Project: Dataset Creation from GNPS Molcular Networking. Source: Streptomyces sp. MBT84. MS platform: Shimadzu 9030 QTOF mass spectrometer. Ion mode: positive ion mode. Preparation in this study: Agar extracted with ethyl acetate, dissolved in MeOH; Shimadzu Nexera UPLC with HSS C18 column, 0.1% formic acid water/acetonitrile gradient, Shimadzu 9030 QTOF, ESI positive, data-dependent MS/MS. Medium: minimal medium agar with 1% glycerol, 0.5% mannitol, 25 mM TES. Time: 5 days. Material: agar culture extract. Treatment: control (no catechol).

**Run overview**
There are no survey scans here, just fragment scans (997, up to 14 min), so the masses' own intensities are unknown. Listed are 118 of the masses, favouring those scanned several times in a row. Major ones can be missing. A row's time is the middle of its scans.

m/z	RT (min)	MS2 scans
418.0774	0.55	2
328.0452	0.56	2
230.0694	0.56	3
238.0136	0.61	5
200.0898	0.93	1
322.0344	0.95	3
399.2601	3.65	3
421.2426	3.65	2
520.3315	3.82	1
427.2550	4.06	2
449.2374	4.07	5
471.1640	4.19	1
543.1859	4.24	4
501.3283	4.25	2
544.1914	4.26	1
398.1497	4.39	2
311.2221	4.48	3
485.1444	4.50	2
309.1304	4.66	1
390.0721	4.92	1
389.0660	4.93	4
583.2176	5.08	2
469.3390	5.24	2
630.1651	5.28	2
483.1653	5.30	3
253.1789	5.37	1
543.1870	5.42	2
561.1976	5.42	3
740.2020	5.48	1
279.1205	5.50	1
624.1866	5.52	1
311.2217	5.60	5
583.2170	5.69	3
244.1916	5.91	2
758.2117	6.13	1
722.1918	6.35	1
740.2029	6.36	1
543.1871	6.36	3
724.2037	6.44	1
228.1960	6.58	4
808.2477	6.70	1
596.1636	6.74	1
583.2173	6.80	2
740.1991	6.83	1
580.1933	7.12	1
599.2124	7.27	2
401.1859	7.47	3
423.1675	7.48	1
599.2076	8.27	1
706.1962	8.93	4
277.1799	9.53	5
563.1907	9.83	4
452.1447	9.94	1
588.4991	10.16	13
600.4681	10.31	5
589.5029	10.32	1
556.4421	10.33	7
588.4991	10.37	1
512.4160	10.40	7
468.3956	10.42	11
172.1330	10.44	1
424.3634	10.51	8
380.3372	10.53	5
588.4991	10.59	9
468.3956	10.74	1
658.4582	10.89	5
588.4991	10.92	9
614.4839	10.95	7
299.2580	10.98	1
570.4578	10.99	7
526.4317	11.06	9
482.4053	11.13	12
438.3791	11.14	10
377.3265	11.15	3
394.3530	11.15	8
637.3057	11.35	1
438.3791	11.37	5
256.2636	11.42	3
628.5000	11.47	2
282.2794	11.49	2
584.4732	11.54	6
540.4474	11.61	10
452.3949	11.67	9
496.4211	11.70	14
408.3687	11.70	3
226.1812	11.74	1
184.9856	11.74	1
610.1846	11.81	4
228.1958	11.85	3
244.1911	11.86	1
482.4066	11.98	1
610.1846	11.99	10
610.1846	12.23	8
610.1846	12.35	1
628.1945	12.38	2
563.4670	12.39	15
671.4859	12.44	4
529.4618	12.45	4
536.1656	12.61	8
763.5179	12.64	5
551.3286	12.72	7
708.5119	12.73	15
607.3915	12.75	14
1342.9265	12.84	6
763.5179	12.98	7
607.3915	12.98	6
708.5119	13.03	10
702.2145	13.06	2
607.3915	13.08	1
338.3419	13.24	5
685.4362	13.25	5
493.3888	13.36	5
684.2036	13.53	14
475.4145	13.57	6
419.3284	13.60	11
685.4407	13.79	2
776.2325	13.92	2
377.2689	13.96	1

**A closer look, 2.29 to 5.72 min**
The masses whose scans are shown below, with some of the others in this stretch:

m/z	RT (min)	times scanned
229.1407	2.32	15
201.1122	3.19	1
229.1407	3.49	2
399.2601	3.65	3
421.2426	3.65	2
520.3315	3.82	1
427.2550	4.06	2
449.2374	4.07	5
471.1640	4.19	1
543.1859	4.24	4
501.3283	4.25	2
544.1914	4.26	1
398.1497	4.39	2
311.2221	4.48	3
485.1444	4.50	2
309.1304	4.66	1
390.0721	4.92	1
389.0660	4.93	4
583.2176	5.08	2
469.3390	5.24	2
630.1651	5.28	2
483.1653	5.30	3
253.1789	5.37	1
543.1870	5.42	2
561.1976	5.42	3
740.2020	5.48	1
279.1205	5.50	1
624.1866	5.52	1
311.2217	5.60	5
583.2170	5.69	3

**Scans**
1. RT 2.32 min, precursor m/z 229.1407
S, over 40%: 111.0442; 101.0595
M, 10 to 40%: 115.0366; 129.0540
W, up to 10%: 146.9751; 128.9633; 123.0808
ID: Candidate ion formulas, none certain: C10H22NaO4+, score 0.10.

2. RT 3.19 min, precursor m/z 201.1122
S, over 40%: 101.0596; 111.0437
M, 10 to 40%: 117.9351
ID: Ion formula C10H17O4+; adduct and structure open. Estimated probability 0.99.
Peak assignments:
- m/z 101.0596 C5H9O2+
- m/z 111.0437 C6H7O2+ loss of C4H10O2

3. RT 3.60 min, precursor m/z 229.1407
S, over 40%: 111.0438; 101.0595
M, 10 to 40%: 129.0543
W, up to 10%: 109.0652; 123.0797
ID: Not annotated.

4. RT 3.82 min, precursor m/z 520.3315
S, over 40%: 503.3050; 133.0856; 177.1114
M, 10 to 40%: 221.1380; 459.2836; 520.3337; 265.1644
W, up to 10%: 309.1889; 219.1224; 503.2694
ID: Likely undecaethylene glycol, OCCOCCOCCOCCOCCOCCOCCOCCOCCOCCOCCO (C22H46O12, [M+NH4]+). Estimated probability 0.82.
Peak assignments:
- m/z 133.0856 C6H13O3+ from *CCOCCOCCO
- m/z 177.1114 C8H17O4+ from *CCOCCOCCOCCO
- m/z 219.1224 C10H19O5+
- m/z 221.1380 C10H21O5+ from *CCOCCOCCOCCOCCO
- m/z 265.1644 C12H25O6+ from *CCOCCOCCOCCOCCOCCO
- m/z 503.3050 C22H47O12+ loss of NH3
- m/z 520.3337 C22H50NO12+ precursor
Structure candidates for C22H46O12 [M+NH4]+, most likely first:
- 82% undecaethylene glycol, OCCOCCOCCOCCOCCOCCOCCOCCOCCOCCOCCO
- 18% not listed

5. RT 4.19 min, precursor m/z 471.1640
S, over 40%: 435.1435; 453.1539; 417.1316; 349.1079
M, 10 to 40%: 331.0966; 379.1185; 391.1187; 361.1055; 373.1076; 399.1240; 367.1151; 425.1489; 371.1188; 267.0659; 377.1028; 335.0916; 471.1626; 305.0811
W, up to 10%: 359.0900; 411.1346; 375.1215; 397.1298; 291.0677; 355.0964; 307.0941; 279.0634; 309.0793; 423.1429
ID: Ion C25H27O9+, likely [M+H]+ of C25H26O9; structure open. Estimated probability 0.96.
Peak assignments:
- m/z 267.0659 C16H11O4+
- m/z 305.0811 C19H13O4+
- m/z 335.0916 C20H15O5+
- m/z 349.1079 C21H17O5+
- m/z 355.0964 C23H15O4+
- m/z 359.0900 C22H15O5+
- m/z 361.1055 C22H17O5+
- m/z 373.1076 C23H17O5+
- m/z 375.1215 C23H19O5+
- m/z 377.1028 C22H17O6+
- m/z 379.1185 C22H19O6+ loss of C3H8O3
- m/z 391.1187 C23H19O6+
- m/z 399.1240 C25H19O5+
- m/z 417.1316 C25H21O6+ loss of 3 H2O
- m/z 423.1429 C24H23O7+ loss of CH4O2
- m/z 435.1435 C25H23O7+ loss of 2 H2O
- m/z 453.1539 C25H25O8+ loss of H2O
- m/z 471.1626 C25H27O9+ precursor

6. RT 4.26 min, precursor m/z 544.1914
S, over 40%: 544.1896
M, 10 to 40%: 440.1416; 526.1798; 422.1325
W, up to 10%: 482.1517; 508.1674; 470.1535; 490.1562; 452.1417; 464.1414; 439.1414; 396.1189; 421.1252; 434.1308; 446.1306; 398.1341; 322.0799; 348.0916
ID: Tentative composition C28H31O11+. What was isolated is the M+1 isotope of that ion.

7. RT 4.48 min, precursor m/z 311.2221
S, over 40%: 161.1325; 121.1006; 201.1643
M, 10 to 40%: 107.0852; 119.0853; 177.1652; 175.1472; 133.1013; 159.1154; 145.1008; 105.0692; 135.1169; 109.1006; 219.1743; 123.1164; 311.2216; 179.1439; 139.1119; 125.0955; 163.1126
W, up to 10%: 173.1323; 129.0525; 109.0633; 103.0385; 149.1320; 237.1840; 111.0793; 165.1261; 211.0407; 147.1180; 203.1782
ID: Ion formula C18H31O4+; adduct and structure open. Estimated probability 0.99.
Peak assignments:
- m/z 103.0385 C4H7O3+
- m/z 105.0692 C8H9+
- m/z 107.0852 C8H11+
- m/z 109.1006 C8H13+
- m/z 119.0853 C9H11+
- m/z 121.1006 C9H13+
- m/z 123.1164 C9H15+
- m/z 125.0955 C8H13O+
- m/z 133.1013 C10H13+
- m/z 135.1169 C10H15+
- m/z 139.1119 C9H15O+
- m/z 145.1008 C11H13+
- m/z 149.1320 C11H17+
- m/z 161.1325 C12H17+
- m/z 163.1126 C11H15O+
- m/z 175.1472 C13H19+
- m/z 179.1439 C12H19O+
- m/z 201.1643 C15H21+
- m/z 219.1743 C15H23O+ loss of C3H8O3
- m/z 237.1840 C15H25O2+ loss of C3H6O2
- m/z 311.2216 C18H31O4+ precursor

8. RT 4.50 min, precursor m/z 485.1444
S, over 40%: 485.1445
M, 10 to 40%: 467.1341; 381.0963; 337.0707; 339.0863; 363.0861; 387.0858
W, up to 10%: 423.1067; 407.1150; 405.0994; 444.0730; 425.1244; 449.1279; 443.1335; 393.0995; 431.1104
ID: Ion formula C25H25O10+; adduct and structure open. Estimated probability 1.00.
Peak assignments:
- m/z 337.0707 C19H13O6+
- m/z 339.0863 C19H15O6+
- m/z 363.0861 C21H15O6+
- m/z 381.0963 C21H17O7+
- m/z 387.0858 C23H15O6+
- m/z 423.1067 C23H19O8+ loss of C2H6O2
- m/z 425.1244 C23H21O8+ loss of C2H4O2
- m/z 431.1104 C25H19O7+ loss of 3 H2O
- m/z 443.1335 C23H23O9+ loss of C2H2O
- m/z 467.1341 C25H23O9+ loss of H2O
- m/z 485.1445 C25H25O10+ precursor

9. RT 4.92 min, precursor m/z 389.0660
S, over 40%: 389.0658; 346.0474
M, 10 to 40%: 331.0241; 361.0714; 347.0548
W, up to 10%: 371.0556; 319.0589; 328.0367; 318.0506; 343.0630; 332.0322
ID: Ion formula C22H13O7+; adduct and structure open. Estimated probability 0.98.
Peak assignments:
- m/z 319.0589 C19H11O5+ loss of C3H2O2
- m/z 347.0548 C20H11O6+ loss of C2H2O
- m/z 361.0714 C21H13O6+ loss of CO
- m/z 389.0658 C22H13O7+ precursor

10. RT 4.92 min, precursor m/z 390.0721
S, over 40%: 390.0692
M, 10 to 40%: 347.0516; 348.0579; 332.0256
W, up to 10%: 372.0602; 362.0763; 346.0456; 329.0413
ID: Precursor loses H2O to 372.0602, CO to 362.0763.

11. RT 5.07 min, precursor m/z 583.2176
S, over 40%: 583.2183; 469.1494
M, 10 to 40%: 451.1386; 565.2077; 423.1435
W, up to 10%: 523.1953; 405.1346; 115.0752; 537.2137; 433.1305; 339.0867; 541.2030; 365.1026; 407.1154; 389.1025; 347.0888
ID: Ion C31H35O11+, likely [M+H]+ of C31H34O11; structure open. Estimated probability 0.93.
Peak assignments:
- m/z 115.0752 C6H11O2+
- m/z 339.0867 C19H15O6+
- m/z 365.1026 C21H17O6+
- m/z 405.1346 C24H21O6+
- m/z 423.1435 C24H23O7+
- m/z 451.1386 C25H23O8+
- m/z 469.1494 C25H25O9+
- m/z 523.1953 C29H31O9+ loss of C2H4O2
- m/z 537.2137 C30H33O9+ loss of CH2O2
- m/z 565.2077 C31H33O10+ loss of H2O
- m/z 583.2183 C31H35O11+ precursor

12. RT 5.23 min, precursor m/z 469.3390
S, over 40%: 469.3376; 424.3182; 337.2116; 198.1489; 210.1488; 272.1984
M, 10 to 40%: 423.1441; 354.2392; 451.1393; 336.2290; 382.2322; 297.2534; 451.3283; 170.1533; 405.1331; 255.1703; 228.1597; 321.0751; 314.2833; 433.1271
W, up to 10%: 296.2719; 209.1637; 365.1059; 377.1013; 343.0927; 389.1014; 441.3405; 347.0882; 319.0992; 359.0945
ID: Ion C24H45N4O5+, likely [M+H]+ of C24H44N4O5; structure open. Estimated probability 0.87. Likely class: Carboxylic acids and derivatives.
Peak assignments:
- m/z 170.1533 C10H20NO+
- m/z 198.1489 C11H20NO2+
- m/z 209.1637 C12H21N2O+
- m/z 210.1488 C12H20NO2+
- m/z 228.1597 C12H22NO3+
- m/z 255.1703 C13H23N2O3+
- m/z 297.2534 C17H33N2O2+
- m/z 314.2833 C22H36N+
- m/z 337.2116 C18H29N2O4+
- m/z 354.2392 C18H32N3O4+
- m/z 382.2322 C19H32N3O5+ loss of C5H13N
- m/z 424.3182 C23H42N3O4+ loss of CH3NO
- m/z 451.3283 C24H43N4O4+ loss of H2O
- m/z 469.3376 C24H45N4O5+ precursor

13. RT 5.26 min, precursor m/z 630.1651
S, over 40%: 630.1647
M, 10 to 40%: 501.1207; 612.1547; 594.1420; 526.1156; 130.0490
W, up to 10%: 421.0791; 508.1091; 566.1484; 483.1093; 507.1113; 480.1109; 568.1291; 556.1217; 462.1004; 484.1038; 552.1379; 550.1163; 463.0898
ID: Best formula C26H22F3N9O7 as [M+H]+; not identified further.
Peak assignments:
- m/z 130.0490 C5H8NO3+
- m/z 552.1379 C23H19FN9O7+ loss of C3H4F2
- m/z 566.1484 C25H19F3N9O4+ loss of CH2O2 + H2O
- m/z 568.1291 C24H17F3N9O5+ loss of C2H6O2
- m/z 594.1420 C26H20F2N8O7+•
- m/z 612.1547 C26H21F3N9O6+ loss of H2O
- m/z 630.1647 C26H23F3N9O7+ precursor

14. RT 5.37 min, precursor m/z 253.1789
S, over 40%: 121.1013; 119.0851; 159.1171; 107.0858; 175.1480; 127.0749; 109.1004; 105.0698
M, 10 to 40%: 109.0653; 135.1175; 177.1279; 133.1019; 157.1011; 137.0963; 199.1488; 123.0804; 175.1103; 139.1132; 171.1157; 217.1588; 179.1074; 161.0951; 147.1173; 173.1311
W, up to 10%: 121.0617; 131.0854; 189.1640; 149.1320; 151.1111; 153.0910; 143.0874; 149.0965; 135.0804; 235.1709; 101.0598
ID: Ion C15H25O3+, likely [M+H]+ of C15H24O3; structure open. Estimated probability 0.92.
Peak assignments:
- m/z 101.0598 C5H9O2+
- m/z 105.0698 C8H9+
- m/z 107.0858 C8H11+
- m/z 109.0653 C7H9O+
- m/z 109.1004 C8H13+
- m/z 119.0851 C9H11+
- m/z 121.1013 C9H13+
- m/z 123.0804 C8H11O+
- m/z 127.0749 C7H11O2+
- m/z 131.0854 C10H11+
- m/z 133.1019 C10H13+
- m/z 135.0804 C9H11O+
- m/z 135.1175 C10H15+
- m/z 137.0963 C9H13O+
- m/z 147.1173 C11H15+
- m/z 149.0965 C10H13O+
- m/z 149.1320 C11H17+
- m/z 151.1111 C10H15O+
- m/z 153.0910 C9H13O2+
- m/z 157.1011 C12H13+
- m/z 159.1171 C12H15+
- m/z 171.1157 C13H15+
- m/z 175.1480 C13H19+ loss of C2H6O3
- m/z 177.1279 C12H17O+ loss of C3H8O2
- m/z 179.1074 C11H15O2+ loss of C4H10O
- m/z 189.1640 C14H21+ loss of CH2O2 + H2O
- m/z 199.1488 C15H19+ loss of 3 H2O
- m/z 217.1588 C15H21O+ loss of 2 H2O
Structure candidates for C15H24O3 [M+H]+, most likely first:
- 15% tricinonoic acid, C=C(C=CC(CCC(C)=O)C(C)C)CCC(=O)O
- 8% 7-methylidene-10-oxo-4-propan-2-ylundec-5-enoic acid, C=C(C=CC(CCC(=O)O)C(C)C)CCC(C)=O
- 77% not listed

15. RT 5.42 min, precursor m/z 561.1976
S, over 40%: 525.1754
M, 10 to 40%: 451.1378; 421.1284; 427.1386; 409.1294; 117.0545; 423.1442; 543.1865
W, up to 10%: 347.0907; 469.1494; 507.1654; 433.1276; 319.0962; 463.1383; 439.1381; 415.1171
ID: Ion C28H33O12+, likely [M+H]+ of C28H32O12; structure open. Estimated probability 0.99.
Peak assignments:
- m/z 117.0545 C5H9O3+
- m/z 319.0962 C20H15O4+
- m/z 409.1294 C23H21O7+
- m/z 423.1442 C24H23O7+
- m/z 427.1386 C23H23O8+
- m/z 433.1276 C25H21O7+
- m/z 451.1378 C25H23O8+
- m/z 463.1383 C26H23O8+
- m/z 469.1494 C25H25O9+ loss of C3H8O3
- m/z 507.1654 C28H27O9+ loss of 3 H2O
- m/z 525.1754 C28H29O10+ loss of 2 H2O
- m/z 543.1865 C28H31O11+ loss of H2O

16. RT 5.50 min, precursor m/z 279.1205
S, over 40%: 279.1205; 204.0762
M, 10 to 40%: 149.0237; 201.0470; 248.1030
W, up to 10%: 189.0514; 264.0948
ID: Ion C13H20NaO5+, likely [M+Na]+ of C13H20O5; structure open. Estimated probability 0.98.
Peak assignments:
- m/z 149.0237 C8H5O3+
- m/z 189.0514 C9H10NaO3+ loss of C4H10O2
- m/z 204.0762 C10H13NaO3+•
- m/z 279.1205 C13H20NaO5+ precursor
Structure candidates for C13H20O5 [M+Na]+, most likely first:
- 29% 2-[4-(3-Hydroxypropyl)-2-methoxyphenoxy]-1,3-propanediol, COc1cc(CCCO)ccc1OC(CO)CO
- 71% not listed

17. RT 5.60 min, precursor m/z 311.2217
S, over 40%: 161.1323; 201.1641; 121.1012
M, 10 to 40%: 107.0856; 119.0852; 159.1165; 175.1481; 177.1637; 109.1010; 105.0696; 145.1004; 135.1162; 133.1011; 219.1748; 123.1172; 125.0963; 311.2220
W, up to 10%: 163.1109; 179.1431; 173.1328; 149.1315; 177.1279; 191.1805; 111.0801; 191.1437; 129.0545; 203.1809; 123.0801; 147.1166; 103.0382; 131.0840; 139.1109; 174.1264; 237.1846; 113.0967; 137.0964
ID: Ion formula C18H31O4+; adduct and structure open. Estimated probability 0.99.
Peak assignments:
- m/z 103.0382 C4H7O3+
- m/z 105.0696 C8H9+
- m/z 107.0856 C8H11+
- m/z 109.1010 C8H13+
- m/z 111.0801 C7H11O+
- m/z 119.0852 C9H11+
- m/z 121.1012 C9H13+
- m/z 123.0801 C8H11O+
- m/z 123.1172 C9H15+
- m/z 125.0963 C8H13O+
- m/z 129.0545 C6H9O3+
- m/z 133.1011 C10H13+
- m/z 135.1162 C10H15+
- m/z 145.1004 C11H13+
- m/z 147.1166 C11H15+
- m/z 149.1315 C11H17+
- m/z 159.1165 C12H15+
- m/z 161.1323 C12H17+
- m/z 163.1109 C11H15O+
- m/z 175.1481 C13H19+
- m/z 177.1279 C12H17O+
- m/z 177.1637 C13H21+
- m/z 179.1431 C12H19O+
- m/z 191.1437 C13H19O+
- m/z 201.1641 C15H21+
- m/z 219.1748 C15H23O+ loss of C3H8O3
- m/z 311.2220 C18H31O4+ precursor

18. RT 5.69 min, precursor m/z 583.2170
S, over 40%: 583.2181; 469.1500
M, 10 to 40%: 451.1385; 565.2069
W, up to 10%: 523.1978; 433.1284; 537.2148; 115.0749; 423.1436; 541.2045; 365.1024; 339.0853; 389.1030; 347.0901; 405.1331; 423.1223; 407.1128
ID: Ion formula C31H35O11+; adduct and structure open. Estimated probability 0.99.
Peak assignments:
- m/z 115.0749 C6H11O2+
- m/z 339.0853 C19H15O6+
- m/z 347.0901 C21H15O5+
- m/z 365.1024 C21H17O6+
- m/z 389.1030 C23H17O6+
- m/z 405.1331 C24H21O6+
- m/z 423.1436 C24H23O7+
- m/z 433.1284 C25H21O7+
- m/z 451.1385 C25H23O8+
- m/z 469.1500 C25H25O9+
- m/z 523.1978 C29H31O9+ loss of C2H4O2
- m/z 541.2045 C29H33O10+ loss of C2H2O
- m/z 565.2069 C31H33O10+ loss of H2O
- m/z 583.2181 C31H35O11+ precursor

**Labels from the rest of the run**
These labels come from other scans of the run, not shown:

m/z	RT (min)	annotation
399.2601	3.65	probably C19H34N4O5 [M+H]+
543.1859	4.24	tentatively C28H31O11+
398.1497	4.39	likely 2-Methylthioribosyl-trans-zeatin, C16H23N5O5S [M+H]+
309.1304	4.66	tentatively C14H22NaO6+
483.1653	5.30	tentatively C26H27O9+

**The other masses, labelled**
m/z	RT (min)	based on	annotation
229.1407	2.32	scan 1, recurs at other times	unknown (perhaps background, or a peak's tail)
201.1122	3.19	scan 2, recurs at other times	C10H17O4+ (perhaps background, or a peak's tail)
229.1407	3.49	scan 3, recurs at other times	unknown (perhaps background, or a peak's tail)
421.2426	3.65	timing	probably [M+Na]+ of the molecule that gives 399.2601 (C19H34N4O5)
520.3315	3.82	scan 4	likely undecaethylene glycol, C22H46O12 [M+NH4]+, usually a lab contaminant
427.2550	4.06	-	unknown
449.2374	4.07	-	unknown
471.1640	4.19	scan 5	probably C25H26O9 [M+H]+
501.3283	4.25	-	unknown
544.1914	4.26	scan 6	perhaps an isotope peak of C28H31O11+
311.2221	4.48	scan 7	C18H31O4+
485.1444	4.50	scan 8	C25H25O10+
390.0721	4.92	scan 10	unknown
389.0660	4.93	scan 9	C22H13O7+
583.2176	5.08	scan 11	probably C31H34O11 [M+H]+
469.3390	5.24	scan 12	probably C24H44N4O5 [M+H]+
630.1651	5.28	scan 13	probably C26H22F3N9O7 [M+H]+
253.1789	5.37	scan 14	probably C15H24O3 [M+H]+
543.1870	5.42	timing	probably [M+H-H2O]+ of the molecule that gives 561.1976 (C28H32O12)
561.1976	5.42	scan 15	probably C28H32O12 [M+H]+
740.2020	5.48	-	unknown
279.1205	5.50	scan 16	probably C13H20O5 [M+Na]+
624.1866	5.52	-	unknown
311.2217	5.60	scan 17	C18H31O4+
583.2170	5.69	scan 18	C31H35O11+

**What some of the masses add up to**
- At 3.65 min, 2 masses probably come from one molecule, C19H34N4O5: 399.2601 [M+H]+ and 421.2426 [M+Na]+.
- At 5.42 min, 2 masses probably come from one molecule, C28H32O12: 561.1976 [M+H]+ and 543.1870 [M+H-H2O]+.